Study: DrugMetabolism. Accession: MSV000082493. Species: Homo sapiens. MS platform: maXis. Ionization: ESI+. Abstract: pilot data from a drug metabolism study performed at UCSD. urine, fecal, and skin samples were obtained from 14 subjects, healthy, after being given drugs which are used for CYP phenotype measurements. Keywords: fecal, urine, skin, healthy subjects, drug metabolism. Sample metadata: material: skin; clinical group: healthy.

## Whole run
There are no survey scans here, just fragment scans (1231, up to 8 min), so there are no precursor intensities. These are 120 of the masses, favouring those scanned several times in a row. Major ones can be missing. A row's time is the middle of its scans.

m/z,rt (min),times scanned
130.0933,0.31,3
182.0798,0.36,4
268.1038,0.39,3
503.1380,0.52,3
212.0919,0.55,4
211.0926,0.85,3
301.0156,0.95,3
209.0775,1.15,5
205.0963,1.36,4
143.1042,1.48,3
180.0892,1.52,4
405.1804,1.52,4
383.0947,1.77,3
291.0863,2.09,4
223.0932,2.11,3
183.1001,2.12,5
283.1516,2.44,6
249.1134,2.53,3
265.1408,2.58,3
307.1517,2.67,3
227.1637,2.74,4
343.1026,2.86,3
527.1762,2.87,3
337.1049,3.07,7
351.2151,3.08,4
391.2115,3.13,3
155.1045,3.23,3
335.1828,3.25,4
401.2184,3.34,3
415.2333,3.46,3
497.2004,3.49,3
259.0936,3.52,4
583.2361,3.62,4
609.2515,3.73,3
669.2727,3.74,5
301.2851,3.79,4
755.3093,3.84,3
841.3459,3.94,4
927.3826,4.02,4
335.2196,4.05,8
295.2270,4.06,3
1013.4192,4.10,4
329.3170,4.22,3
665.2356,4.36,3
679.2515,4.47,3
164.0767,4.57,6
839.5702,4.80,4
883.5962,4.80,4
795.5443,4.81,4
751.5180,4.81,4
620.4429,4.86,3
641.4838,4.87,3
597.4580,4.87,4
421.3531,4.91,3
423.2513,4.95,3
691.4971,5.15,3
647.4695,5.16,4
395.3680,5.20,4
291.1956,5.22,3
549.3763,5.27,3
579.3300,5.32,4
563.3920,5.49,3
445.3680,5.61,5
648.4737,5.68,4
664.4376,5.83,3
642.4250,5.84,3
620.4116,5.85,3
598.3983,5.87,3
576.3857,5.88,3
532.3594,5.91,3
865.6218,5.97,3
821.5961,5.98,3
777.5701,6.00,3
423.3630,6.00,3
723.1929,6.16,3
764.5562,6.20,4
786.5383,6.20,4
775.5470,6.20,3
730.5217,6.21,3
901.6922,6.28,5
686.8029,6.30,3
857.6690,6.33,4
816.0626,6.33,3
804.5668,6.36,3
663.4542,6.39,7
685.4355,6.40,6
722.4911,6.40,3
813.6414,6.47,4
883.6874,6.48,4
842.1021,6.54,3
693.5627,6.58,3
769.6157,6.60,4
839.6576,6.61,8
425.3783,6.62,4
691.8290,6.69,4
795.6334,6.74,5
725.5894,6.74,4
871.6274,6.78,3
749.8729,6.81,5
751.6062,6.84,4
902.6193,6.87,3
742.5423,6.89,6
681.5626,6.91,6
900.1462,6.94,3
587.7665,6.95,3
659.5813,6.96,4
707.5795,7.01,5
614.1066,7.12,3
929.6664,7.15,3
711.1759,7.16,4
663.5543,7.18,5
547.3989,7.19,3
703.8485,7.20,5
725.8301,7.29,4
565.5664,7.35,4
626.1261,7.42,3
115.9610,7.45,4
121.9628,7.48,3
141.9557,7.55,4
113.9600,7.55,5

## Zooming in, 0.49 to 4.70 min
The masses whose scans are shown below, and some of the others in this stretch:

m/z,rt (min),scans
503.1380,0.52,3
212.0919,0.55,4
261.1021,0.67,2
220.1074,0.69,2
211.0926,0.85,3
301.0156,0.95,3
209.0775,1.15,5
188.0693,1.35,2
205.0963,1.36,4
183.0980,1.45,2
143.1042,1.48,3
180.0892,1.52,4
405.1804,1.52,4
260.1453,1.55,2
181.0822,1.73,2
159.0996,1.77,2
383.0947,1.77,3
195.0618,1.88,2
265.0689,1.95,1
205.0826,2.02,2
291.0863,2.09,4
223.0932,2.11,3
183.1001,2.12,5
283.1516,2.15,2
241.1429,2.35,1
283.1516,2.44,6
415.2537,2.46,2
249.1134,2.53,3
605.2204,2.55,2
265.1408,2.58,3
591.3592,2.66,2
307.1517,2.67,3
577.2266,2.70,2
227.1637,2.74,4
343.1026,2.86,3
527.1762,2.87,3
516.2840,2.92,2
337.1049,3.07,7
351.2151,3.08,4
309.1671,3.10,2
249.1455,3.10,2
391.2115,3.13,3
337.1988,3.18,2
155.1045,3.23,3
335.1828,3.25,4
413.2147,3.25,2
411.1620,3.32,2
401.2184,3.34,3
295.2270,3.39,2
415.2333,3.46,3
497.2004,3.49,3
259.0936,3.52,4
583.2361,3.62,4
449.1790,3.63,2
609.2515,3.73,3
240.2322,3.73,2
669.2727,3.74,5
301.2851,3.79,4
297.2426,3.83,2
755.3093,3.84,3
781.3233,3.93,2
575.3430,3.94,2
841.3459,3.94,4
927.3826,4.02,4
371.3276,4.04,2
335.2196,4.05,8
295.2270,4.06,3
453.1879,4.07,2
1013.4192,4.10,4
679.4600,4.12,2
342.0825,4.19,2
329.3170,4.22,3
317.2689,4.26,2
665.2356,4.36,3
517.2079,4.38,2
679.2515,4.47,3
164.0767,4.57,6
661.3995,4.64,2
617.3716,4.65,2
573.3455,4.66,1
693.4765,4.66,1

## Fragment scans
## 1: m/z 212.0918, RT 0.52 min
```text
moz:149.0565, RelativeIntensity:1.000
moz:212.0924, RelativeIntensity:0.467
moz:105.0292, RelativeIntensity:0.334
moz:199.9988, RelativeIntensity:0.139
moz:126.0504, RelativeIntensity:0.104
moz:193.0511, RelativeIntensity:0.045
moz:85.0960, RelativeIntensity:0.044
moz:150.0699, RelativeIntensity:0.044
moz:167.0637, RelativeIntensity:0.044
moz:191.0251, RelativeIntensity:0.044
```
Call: Ion C10H14NO4+, likely [M+NH4]+ of C10H10O4; structure open. Some main peaks are unassigned, so the spectrum may be mixed.

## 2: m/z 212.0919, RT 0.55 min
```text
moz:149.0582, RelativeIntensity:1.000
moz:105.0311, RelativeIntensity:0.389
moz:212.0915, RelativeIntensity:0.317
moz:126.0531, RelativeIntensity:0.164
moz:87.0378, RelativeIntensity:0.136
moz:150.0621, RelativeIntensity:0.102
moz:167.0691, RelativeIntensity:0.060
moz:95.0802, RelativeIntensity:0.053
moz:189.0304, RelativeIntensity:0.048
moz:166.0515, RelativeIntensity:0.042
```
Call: Ion C10H14NO4+, likely [M+NH4]+ of C10H10O4; structure open. (p = 0.77).
Peak formulas, by exact mass:
149.0582 = C9H9O2+ (CH5NO2 lost)
167.0691 = C9H11O3+ (CH3NO lost)
212.0915 = C10H14NO4+ (precursor)
Structure candidates for C10H10O4 [M+NH4]+, most likely first:
2-formyloxyethyl benzoate, O=COCCOC(=O)c1ccccc1 (in silico): 0.19
other: 0.81

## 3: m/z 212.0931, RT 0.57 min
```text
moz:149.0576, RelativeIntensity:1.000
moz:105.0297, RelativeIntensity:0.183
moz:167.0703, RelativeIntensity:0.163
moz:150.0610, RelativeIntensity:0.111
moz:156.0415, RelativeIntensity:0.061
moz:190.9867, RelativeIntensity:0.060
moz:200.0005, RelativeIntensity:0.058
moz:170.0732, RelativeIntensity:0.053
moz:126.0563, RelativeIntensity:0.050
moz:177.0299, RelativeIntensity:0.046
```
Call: Best ion formula, uncertain: C10H14NO4+. (p = 0.60).
Peak formulas, by exact mass:
149.0576 = C9H9O2+ (CH5NO2 lost)
167.0703 = C9H11O3+ (CH3NO lost)
Structure candidates for C10H10O4 [M+NH4]+, most likely first:
2-formyloxyethyl benzoate, O=COCCOC(=O)c1ccccc1 (in silico): 0.15
other: 0.85

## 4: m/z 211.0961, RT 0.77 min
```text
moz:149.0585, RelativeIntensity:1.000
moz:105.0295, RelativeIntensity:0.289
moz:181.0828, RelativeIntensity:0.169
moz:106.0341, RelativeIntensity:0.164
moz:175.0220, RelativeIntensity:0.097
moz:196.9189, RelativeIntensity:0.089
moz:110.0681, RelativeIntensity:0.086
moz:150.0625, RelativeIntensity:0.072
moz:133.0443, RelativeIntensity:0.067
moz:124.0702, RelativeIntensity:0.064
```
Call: [M+H]+ of C11H14O4, probably 2-(2-Hydroxyethoxy)ethyl benzoate, O=C(OCCOCCO)c1ccccc1. (p = 0.76). Likely class: Benzene and substituted derivatives. A better scan would help confirm this.
Peak formulas, by exact mass:
149.0585 = C9H9O2+ (*CCOC(=O)c1ccccc1)
Structure candidates for C11H14O4 [M+H]+, most likely first:
2-(2-Hydroxyethoxy)ethyl benzoate, O=C(OCCOCCO)c1ccccc1: 0.76
other: 0.24

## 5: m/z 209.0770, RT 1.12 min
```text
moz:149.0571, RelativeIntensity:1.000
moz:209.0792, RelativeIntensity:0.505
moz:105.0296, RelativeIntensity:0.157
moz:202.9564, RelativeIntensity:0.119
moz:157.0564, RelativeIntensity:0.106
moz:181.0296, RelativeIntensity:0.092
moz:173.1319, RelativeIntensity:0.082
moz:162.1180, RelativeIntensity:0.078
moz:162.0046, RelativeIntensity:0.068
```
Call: Best ion formula, uncertain: C9H14NaO4+. A better scan would help confirm this. (p = 0.82).
Peak formulas, by exact mass:
105.0296 = C5H6NaO+
149.0571 = C7H10NaO2+ (C2H4O2 lost)
209.0792 = C9H14NaO4+ (precursor)

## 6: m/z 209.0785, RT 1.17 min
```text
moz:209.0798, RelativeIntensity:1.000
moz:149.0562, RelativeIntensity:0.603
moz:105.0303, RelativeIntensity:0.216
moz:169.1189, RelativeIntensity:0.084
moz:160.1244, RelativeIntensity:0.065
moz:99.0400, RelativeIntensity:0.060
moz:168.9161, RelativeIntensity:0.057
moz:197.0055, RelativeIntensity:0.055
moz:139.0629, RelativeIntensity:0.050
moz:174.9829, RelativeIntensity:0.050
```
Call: Best ion formula, uncertain: C9H14NaO4+. A better scan would help confirm this. (p = 0.75).
Peak formulas, by exact mass:
99.0400 = C3H8NaO2+
105.0303 = C5H6NaO+
149.0562 = C7H10NaO2+ (C2H4O2 lost)
209.0798 = C9H14NaO4+ (precursor)

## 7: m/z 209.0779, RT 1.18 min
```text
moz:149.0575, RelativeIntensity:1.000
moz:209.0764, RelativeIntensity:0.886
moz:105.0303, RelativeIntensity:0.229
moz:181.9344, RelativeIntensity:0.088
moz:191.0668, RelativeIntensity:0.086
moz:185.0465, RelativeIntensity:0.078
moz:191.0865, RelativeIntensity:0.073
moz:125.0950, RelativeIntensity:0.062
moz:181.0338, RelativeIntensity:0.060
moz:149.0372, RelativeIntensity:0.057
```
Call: Best ion formula, uncertain: C9H14NaO4+. (p = 0.69).
Peak formulas, by exact mass:
105.0303 = C5H6NaO+
125.0950 = C8H13O+ (CHNaO3 lost)
149.0575 = C7H10NaO2+ (C2H4O2 lost)
191.0668 = C9H12NaO3+ (H2O lost)
209.0764 = C9H14NaO4+ (precursor)

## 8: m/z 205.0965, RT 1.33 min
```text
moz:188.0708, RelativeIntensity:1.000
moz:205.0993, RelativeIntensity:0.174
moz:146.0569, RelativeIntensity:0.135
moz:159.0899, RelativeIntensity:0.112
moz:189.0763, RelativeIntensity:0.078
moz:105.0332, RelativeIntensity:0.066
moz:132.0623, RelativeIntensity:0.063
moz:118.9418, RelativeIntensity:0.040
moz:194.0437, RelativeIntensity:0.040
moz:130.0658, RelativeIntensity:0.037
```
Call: [M+H]+ of C11H12N2O2, probably Tryptophan, NC(Cc1c[nH]c2ccccc12)C(=O)O. (p = 0.79). Likely class: Indoles and derivatives. A better scan would help confirm this.
Peak formulas, by exact mass:
105.0332 = C7H5O+
159.0899 = C10H11N2+ tryptophan immonium
188.0708 = C11H10NO2+ (NH3 lost)
Structure candidates for C11H12N2O2 [M+H]+, most likely first:
Tryptophan, NC(Cc1c[nH]c2ccccc12)C(=O)O: 0.79
other: 0.21

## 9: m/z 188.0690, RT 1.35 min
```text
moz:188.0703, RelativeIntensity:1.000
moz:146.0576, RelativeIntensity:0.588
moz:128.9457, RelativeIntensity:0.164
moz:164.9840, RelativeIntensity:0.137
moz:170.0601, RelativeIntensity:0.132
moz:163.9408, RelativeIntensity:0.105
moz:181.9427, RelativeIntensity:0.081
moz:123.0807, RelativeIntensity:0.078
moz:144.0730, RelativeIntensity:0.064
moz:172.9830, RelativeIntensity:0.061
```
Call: Elutes with scan 8, and the two masses fit one molecule, C11H12N2O2, as [M+H]+ there and [M+H-NH3]+ here. The ion is then C11H10NO2+.

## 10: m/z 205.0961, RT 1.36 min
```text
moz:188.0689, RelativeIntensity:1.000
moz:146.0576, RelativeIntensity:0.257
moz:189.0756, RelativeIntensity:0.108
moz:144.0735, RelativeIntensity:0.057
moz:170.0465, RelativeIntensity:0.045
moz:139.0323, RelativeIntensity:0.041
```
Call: [M+H]+ of C11H12N2O2, probably Tryptophan, NC(Cc1c[nH]c2ccccc12)C(=O)O. (p = 0.87). Likely class: Indoles and derivatives. A better scan would help confirm this.
Peak formulas, by exact mass:
188.0689 = C11H10NO2+ (NH3 lost)
Structure candidates for C11H12N2O2 [M+H]+, most likely first:
Tryptophan, NC(Cc1c[nH]c2ccccc12)C(=O)O: 0.87
other: 0.13

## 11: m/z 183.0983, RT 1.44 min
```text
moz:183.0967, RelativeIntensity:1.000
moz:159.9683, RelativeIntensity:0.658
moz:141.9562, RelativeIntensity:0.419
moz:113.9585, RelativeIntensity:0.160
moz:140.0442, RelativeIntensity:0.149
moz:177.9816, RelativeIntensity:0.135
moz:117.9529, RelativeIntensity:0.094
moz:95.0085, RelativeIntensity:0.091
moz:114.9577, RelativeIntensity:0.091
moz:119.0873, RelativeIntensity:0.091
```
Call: Likely inorganic or metal-containing ion. (p = 0.80)

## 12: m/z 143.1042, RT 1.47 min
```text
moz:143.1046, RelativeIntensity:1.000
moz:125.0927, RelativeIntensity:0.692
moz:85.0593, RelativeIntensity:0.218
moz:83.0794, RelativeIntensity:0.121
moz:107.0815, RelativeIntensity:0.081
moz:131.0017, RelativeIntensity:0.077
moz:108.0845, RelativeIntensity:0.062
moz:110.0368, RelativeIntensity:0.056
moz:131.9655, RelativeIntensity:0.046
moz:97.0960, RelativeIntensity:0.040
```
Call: Best ion formula, uncertain: C6H16NaO2+. Another ion of the same compound would help confirm this. (p = 0.78).
Peak formulas, by exact mass:
125.0927 = C6H14NaO+ (H2O lost)
143.1046 = C6H16NaO2+ (precursor)

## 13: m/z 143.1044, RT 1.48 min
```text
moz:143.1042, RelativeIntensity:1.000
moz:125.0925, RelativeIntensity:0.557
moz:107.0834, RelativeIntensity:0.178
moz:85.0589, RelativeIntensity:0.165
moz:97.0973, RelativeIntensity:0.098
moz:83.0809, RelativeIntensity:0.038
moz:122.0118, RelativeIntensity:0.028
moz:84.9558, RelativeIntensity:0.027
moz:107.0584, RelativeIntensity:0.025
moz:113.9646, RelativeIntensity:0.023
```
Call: Best ion formula, uncertain: C6H16NaO2+. Another ion of the same compound would help confirm this. (p = 0.84).
Peak formulas, by exact mass:
125.0925 = C6H14NaO+ (H2O lost)
143.1042 = C6H16NaO2+ (precursor)

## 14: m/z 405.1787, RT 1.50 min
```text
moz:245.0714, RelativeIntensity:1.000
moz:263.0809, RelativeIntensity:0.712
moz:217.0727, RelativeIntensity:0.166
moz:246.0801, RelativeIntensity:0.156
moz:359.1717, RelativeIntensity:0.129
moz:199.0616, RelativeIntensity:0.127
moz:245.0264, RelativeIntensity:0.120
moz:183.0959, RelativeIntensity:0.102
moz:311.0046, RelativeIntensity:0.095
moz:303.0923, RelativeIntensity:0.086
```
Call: Best ion formula, uncertain: C24H25N2O4+. A better scan would help confirm this. (p = 0.73).
Peak formulas, by exact mass:
245.0714 = C16H9N2O+
263.0809 = C16H11N2O2+
359.1717 = C23H23N2O2+ (CH2O2 lost)

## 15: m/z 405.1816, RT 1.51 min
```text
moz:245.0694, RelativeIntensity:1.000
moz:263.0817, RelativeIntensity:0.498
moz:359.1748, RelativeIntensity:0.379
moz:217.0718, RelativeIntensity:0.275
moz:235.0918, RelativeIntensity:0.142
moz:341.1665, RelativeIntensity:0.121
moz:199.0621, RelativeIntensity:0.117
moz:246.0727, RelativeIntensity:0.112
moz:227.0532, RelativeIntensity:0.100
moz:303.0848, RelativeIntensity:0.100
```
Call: Best ion formula, uncertain: C24H25N2O4+. A better scan would help confirm this. (p = 0.74).
Peak formulas, by exact mass:
245.0694 = C16H9N2O+
341.1665 = C23H21N2O+ (CH2O2 + H2O lost)
359.1748 = C23H23N2O2+ (CH2O2 lost)

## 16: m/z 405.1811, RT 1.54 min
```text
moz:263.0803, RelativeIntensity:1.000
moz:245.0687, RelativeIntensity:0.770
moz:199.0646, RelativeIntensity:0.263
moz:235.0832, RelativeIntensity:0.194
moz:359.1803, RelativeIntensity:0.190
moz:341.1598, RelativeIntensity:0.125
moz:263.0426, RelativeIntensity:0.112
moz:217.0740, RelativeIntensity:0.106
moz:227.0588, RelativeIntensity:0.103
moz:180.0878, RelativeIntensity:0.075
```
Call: Best ion formula, uncertain: C24H25N2O4+. A better scan would help confirm this. (p = 0.74).
Peak formulas, by exact mass:
217.0740 = C15H9N2+
245.0687 = C16H9N2O+
263.0803 = C16H11N2O2+

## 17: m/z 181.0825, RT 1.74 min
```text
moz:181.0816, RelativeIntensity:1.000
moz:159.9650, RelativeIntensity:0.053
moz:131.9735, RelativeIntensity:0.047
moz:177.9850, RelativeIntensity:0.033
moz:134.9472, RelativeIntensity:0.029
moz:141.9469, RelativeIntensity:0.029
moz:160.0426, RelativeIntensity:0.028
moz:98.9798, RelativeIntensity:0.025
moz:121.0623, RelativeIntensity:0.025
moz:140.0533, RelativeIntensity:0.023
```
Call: Likely inorganic or metal-containing ion. A better scan would help confirm this. (p = 0.74)

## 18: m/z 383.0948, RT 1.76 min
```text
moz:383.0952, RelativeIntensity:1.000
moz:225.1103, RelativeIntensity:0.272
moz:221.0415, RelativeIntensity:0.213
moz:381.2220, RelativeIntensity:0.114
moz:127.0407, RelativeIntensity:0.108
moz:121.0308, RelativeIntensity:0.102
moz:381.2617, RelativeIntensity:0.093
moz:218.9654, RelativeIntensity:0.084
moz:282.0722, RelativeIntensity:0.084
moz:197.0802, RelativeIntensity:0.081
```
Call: Best ion formula, uncertain: C15H20NaO10+. A better scan would help confirm this.

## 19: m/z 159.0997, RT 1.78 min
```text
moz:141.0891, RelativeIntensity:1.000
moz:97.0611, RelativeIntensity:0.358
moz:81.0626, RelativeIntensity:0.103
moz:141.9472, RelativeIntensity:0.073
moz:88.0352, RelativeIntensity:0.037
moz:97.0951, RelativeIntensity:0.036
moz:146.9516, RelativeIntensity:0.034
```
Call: Ion C8H15O3+, likely [M+H]+ of C8H14O3; structure open. A better scan would help confirm this. (p = 0.84).
Peak formulas, by exact mass:
141.0891 = C8H13O2+ (H2O lost)

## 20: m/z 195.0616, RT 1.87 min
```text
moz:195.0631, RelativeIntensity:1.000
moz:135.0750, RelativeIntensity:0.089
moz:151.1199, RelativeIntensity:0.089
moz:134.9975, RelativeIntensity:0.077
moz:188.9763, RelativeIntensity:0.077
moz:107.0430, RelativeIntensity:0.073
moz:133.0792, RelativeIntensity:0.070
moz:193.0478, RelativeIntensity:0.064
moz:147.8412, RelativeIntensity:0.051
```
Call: Best ion formula, uncertain: C8H12NaO4+. A better scan would help confirm this.

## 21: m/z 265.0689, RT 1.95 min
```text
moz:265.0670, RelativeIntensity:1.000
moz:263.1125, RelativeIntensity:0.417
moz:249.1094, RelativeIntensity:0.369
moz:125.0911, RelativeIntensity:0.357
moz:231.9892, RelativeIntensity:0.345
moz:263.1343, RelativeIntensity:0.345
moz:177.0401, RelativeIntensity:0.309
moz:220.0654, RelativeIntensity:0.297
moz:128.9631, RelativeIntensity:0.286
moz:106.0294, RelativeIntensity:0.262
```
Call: Ion formula C11H14NaO6+; adduct and structure open. Another ion of the same compound would help confirm this.

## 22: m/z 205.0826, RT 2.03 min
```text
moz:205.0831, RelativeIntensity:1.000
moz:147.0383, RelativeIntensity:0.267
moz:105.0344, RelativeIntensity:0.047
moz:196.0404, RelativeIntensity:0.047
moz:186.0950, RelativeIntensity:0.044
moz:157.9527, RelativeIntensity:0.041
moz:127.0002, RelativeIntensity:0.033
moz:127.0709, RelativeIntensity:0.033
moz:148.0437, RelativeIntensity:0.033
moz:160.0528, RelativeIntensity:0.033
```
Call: Best ion formula, uncertain: C10H14NaO3+. A better scan would help confirm this.

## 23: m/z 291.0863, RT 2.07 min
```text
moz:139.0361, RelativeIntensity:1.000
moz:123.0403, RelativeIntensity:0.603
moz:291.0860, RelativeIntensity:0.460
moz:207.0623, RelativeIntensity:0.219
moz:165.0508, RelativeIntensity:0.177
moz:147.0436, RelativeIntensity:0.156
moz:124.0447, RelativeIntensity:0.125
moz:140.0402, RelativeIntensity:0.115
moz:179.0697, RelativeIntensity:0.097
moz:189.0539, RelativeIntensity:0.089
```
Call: Ion formula C15H15O6+; adduct and structure open. A better scan would help confirm this. Some main peaks are unassigned, so the spectrum may be mixed.

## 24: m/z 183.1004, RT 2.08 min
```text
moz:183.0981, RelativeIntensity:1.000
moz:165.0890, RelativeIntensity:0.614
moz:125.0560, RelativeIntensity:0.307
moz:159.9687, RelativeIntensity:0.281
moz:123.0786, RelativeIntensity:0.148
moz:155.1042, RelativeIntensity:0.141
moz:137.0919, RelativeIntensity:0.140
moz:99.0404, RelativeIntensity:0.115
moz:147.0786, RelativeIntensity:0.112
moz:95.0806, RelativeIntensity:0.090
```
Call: Losses from the precursor: H2O to 165.0890, CO to 155.1042, 2 H2O to 147.0786, C2H4O2 to 123.0786.

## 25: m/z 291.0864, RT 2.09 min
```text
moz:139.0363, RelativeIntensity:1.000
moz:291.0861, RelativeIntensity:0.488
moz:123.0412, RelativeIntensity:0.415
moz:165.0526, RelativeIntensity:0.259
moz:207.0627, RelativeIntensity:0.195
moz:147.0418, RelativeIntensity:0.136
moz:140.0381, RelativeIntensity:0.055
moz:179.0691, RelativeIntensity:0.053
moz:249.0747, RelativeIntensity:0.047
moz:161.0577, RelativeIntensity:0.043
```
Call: Ion formula C15H15O6+; adduct and structure open. A better scan would help confirm this. Some main peaks are unassigned, so the spectrum may be mixed.

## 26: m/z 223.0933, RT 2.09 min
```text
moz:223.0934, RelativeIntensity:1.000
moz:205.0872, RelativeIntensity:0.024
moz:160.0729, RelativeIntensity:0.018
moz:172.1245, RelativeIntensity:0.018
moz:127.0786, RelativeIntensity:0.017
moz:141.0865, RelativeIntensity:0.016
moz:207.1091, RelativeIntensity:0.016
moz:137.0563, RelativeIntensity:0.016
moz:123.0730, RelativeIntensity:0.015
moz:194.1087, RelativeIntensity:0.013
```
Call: Best ion formula, uncertain: C10H16NaO4+. A better scan would help confirm this.

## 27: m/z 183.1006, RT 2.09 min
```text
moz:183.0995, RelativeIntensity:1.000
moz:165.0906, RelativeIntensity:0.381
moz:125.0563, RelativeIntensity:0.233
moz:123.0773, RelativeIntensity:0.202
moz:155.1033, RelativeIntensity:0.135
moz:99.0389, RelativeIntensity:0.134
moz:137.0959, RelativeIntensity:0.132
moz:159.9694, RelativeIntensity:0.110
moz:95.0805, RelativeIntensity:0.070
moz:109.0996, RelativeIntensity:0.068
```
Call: Best ion formula, uncertain: C10H15O3+.

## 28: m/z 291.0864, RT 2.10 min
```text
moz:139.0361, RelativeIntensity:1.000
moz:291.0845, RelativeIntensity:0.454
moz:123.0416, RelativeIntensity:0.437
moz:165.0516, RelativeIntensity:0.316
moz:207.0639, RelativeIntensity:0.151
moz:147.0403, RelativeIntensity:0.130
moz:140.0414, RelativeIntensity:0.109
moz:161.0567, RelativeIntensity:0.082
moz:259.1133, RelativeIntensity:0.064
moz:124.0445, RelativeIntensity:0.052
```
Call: Ion formula C15H15O6+; adduct and structure open. A better scan would help confirm this. Some main peaks are unassigned, so the spectrum may be mixed.

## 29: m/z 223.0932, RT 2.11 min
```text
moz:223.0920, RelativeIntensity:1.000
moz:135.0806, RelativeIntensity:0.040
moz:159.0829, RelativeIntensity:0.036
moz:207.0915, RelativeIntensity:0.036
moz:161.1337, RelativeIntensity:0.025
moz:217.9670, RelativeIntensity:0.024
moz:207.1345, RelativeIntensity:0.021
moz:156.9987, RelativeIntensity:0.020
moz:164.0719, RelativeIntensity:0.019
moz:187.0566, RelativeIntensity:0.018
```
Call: Best ion formula, uncertain: C10H16NaO4+. A better scan would help confirm this.

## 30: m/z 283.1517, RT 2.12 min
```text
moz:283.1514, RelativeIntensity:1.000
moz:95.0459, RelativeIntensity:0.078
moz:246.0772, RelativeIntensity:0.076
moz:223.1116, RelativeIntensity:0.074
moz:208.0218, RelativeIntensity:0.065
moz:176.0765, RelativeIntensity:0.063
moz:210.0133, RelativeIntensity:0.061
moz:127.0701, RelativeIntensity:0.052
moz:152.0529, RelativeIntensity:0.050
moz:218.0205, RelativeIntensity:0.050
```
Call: Best ion formula, uncertain: C15H23O5+. A better scan would help confirm this.

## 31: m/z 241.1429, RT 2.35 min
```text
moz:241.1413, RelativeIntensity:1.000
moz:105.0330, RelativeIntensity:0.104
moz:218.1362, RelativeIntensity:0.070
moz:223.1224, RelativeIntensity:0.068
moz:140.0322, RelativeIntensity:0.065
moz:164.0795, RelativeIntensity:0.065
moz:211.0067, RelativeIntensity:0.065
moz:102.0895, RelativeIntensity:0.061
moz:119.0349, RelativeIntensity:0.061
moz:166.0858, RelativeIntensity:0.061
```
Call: Best ion formula, uncertain: C13H21O4+. Another ion of the same compound would help confirm this.

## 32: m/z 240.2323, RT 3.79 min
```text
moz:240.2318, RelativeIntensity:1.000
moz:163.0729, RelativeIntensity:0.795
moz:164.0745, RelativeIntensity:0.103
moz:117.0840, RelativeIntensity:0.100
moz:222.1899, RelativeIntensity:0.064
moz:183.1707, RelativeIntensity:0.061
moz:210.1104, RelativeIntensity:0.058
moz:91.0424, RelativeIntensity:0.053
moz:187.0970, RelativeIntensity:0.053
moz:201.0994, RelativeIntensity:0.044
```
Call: Best ion formula, uncertain: C15H30NO+. May be an in-source fragment.

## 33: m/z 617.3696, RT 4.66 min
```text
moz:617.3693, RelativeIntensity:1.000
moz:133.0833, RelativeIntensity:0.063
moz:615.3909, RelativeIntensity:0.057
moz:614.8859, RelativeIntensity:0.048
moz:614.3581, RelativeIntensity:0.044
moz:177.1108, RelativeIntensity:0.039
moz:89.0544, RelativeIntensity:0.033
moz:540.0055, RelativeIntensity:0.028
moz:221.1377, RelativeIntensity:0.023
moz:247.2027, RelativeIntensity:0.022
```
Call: Best ion formula, uncertain: C28H57O14+. A better scan would help confirm this.

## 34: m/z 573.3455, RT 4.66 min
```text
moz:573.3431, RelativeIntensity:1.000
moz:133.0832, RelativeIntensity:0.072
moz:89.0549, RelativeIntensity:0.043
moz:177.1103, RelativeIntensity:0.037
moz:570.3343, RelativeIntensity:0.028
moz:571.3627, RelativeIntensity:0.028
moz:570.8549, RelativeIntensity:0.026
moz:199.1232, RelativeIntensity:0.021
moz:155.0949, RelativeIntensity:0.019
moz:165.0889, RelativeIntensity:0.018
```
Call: No annotation.

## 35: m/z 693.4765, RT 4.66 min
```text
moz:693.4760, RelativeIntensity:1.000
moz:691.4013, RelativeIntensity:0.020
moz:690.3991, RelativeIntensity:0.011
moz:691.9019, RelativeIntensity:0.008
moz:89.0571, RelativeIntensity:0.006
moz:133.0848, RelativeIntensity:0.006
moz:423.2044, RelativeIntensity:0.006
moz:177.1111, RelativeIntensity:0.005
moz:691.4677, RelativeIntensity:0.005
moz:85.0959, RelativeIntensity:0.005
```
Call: Best ion formula, uncertain: C34H70NaO12+. A better scan would help confirm this.

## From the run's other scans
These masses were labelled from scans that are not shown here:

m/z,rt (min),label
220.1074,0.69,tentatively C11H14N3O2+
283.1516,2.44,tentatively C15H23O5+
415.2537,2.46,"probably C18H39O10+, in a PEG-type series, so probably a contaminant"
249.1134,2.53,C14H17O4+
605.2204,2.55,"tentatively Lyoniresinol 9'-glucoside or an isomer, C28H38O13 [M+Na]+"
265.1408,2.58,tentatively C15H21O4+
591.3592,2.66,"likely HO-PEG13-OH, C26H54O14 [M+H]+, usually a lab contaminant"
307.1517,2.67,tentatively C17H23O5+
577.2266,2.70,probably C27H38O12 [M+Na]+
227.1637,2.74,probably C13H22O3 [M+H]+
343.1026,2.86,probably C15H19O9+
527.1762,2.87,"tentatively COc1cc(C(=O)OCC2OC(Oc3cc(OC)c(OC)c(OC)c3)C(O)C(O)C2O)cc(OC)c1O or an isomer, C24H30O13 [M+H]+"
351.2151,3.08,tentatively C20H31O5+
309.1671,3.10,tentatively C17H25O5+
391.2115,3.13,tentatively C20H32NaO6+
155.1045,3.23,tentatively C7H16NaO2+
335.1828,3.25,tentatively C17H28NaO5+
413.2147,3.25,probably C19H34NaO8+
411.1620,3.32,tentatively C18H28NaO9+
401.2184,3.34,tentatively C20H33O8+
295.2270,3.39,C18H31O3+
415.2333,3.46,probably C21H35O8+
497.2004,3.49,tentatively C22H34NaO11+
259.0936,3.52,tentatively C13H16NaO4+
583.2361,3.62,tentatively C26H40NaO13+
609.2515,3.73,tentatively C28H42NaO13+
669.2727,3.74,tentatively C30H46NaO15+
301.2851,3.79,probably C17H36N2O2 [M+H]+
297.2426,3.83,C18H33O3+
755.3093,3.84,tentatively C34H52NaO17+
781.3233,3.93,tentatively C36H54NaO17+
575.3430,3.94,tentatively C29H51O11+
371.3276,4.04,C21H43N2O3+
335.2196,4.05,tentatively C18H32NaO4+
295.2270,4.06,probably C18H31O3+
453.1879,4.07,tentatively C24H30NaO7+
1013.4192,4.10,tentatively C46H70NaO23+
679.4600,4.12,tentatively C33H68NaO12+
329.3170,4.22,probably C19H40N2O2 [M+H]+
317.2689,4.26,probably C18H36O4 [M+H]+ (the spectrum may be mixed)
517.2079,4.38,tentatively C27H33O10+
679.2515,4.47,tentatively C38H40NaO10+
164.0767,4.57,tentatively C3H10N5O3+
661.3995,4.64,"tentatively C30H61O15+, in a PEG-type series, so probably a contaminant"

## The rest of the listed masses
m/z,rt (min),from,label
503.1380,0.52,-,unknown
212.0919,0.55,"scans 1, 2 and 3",probably C10H10O4 [M+NH4]+ (the spectrum may be mixed)
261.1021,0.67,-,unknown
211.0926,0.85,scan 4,"likely 2-(2-Hydroxyethoxy)ethyl benzoate, C11H14O4 [M+H]+, usually a lab contaminant"
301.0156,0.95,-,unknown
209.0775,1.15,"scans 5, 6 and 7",tentatively C9H14NaO4+
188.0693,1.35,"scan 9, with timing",probably [M+H-NH3]+ of the molecule that gives 205.0963 (likely Tryptophan)
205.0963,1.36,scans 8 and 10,"likely Tryptophan, C11H12N2O2 [M+H]+"
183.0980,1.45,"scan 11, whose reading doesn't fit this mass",unknown
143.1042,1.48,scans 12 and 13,tentatively C6H16NaO2+
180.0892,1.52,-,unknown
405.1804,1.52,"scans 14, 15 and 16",tentatively C24H25N2O4+
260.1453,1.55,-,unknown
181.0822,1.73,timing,probably [M+Na]+ of the molecule that gives 159.0996 (C8H14O3)
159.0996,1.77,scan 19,probably C8H14O3 [M+H]+
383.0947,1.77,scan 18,tentatively C15H20NaO10+
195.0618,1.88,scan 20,tentatively C8H12NaO4+
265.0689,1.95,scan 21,probably C11H14NaO6+
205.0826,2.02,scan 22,tentatively C10H14NaO3+
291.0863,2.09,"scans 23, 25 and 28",probably C15H15O6+ (the spectrum may be mixed)
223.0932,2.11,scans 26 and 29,tentatively C10H16NaO4+
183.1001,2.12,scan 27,tentatively C10H15O3+
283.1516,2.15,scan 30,tentatively C15H23O5+
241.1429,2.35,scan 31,tentatively C13H21O4+
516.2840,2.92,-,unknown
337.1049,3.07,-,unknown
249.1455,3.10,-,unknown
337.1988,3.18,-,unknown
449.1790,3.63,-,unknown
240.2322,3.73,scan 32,tentatively C15H30NO+
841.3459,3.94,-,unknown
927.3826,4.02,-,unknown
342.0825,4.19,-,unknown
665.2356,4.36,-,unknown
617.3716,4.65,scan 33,"tentatively C28H57O14+, in a PEG-type series, so probably a contaminant"
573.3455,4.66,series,"probably a PEG-type polymer or detergent, one of a series 44.026 Da apart in neutral mass"
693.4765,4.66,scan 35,tentatively C34H70NaO12+

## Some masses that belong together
- At 1.36 min, 2 masses probably come from one molecule, likely Tryptophan (C11H12N2O2): 205.0963 [M+H]+ and 188.0693 [M+H-NH3]+.
- At 1.77 min, 2 masses probably come from one molecule, C8H14O3: 159.0996 [M+H]+ and 181.0822 [M+Na]+.